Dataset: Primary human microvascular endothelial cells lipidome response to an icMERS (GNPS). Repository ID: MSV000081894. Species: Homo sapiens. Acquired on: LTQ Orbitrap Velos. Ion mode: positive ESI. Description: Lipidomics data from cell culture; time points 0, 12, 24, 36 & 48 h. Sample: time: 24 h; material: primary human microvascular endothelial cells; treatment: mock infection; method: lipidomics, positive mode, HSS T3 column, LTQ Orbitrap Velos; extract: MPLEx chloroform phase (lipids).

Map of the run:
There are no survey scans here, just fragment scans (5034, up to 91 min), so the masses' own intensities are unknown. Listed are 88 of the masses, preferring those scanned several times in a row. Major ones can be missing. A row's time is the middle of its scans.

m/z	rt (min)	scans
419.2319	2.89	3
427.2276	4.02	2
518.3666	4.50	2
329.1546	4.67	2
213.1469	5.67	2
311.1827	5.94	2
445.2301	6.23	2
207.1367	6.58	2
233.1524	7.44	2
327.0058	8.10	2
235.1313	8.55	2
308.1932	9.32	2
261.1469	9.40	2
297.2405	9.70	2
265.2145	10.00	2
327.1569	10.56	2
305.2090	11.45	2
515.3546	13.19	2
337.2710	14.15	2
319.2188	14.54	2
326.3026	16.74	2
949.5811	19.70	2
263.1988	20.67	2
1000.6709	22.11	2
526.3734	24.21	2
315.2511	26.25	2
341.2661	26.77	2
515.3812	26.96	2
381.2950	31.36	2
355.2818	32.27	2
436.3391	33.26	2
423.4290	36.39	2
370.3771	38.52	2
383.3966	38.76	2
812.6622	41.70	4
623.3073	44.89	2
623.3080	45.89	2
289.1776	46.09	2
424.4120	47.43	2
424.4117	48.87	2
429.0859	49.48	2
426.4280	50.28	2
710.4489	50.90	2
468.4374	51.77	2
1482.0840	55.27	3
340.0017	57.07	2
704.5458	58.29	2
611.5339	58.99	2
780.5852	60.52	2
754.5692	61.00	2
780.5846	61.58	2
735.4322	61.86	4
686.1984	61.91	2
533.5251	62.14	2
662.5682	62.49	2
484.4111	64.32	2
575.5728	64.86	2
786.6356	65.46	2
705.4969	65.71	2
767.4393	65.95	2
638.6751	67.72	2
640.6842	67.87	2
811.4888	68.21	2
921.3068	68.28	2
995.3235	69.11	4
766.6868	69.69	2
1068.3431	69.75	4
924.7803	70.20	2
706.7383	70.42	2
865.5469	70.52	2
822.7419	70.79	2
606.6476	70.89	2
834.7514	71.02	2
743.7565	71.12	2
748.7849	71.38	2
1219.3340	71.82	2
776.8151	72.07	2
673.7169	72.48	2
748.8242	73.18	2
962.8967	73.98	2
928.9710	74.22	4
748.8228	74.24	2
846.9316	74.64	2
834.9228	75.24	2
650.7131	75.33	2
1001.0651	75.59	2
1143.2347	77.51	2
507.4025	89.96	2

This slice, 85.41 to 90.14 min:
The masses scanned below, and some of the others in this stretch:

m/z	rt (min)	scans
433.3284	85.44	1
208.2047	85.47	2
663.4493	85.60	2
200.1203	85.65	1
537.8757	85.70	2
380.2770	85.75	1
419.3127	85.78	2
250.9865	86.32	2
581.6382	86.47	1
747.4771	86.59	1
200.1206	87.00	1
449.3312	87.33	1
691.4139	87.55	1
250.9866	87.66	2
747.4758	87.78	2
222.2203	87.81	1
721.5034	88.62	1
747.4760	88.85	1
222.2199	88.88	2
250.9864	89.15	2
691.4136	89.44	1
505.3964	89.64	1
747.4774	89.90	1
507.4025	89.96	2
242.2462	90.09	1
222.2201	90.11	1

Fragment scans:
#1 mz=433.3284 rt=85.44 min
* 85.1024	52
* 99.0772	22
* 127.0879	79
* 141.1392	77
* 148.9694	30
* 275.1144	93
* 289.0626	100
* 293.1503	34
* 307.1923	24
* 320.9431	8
Tentative composition C27H45O4+. This scan alone may not settle the call. Much of the strong signal is not assigned to this ion.

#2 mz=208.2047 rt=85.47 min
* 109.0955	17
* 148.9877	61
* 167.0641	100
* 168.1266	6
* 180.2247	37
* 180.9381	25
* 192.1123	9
Tentative composition C14H26N+. This scan alone may not settle the call. Much of the strong signal is not assigned to this ion.

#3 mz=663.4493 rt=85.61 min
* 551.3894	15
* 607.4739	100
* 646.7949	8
Tentative composition C42H64O4P+. This scan alone may not settle the call.

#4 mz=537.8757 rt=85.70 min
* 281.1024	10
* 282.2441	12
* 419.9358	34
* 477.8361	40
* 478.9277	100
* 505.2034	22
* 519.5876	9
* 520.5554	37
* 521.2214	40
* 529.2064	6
Likely inorganic or metal-containing ion. This scan alone may not settle the call.

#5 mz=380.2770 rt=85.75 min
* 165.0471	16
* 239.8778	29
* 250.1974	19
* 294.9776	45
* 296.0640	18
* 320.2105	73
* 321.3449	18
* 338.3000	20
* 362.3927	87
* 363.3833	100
Tentative composition C22H38NO4+. This scan alone may not settle the call. Much of the strong signal is not assigned to this ion.

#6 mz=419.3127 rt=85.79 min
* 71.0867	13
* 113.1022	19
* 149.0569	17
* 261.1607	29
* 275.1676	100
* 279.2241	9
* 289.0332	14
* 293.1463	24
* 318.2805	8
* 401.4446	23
Tentative composition C26H43O4+. Much of the strong signal is not assigned to this ion.

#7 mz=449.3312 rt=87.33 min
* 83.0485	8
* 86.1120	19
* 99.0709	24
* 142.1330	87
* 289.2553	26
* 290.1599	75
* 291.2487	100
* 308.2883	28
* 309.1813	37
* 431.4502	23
By mass alone: 142.1330 C7H16N3+, 83.0485 C5H7O+. Formula: undetermined. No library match.

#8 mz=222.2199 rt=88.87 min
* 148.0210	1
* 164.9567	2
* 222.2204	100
Tentative composition C15H28N+. This ion alone may not settle the call.

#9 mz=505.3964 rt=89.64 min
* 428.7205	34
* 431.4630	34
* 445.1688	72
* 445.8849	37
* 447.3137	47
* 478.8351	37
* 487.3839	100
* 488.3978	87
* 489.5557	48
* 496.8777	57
Tentative composition C30H53N2O4+.

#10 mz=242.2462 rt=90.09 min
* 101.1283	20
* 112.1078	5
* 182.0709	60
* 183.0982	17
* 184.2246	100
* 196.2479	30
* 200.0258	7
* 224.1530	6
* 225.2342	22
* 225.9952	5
Tentative composition C15H32NO+. This scan alone may not settle the call. Much of the strong signal is not assigned to this ion.

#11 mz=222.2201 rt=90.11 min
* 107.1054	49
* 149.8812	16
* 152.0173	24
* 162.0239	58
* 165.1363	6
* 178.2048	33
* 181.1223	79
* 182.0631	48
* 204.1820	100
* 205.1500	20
Tentative composition C15H28N+.

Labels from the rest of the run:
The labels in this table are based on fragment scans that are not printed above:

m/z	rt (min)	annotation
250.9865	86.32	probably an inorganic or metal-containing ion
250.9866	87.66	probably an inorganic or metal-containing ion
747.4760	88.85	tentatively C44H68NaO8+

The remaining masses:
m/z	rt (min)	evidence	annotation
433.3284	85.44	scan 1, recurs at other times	tentatively C27H45O4+ (the spectrum may be mixed) (perhaps background, or a peak's tail)
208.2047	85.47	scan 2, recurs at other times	tentatively C14H26N+ (the spectrum may be mixed) (perhaps background, or a peak's tail)
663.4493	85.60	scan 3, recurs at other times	tentatively C42H64O4P+ (perhaps background, or a peak's tail)
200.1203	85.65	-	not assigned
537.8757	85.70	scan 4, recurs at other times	probably an inorganic or metal-containing ion (perhaps background, or a peak's tail)
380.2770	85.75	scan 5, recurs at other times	tentatively C22H38NO4+ (the spectrum may be mixed) (perhaps background, or a peak's tail)
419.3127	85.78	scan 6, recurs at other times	tentatively C26H43O4+ (the spectrum may be mixed) (perhaps background, or a peak's tail)
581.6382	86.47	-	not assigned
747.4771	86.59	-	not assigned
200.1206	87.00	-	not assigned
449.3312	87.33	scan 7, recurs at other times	not assigned (perhaps background, or a peak's tail)
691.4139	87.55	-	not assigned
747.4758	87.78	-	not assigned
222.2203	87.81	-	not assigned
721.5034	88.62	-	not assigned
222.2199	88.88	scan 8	tentatively C15H28N+
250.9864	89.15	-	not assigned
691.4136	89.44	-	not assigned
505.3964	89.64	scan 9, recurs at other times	tentatively C30H53N2O4+ (perhaps background, or a peak's tail)
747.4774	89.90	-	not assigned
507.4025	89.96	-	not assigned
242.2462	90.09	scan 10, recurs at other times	tentatively C15H32NO+ (the spectrum may be mixed) (perhaps background, or a peak's tail)
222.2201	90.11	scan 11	tentatively C15H28N+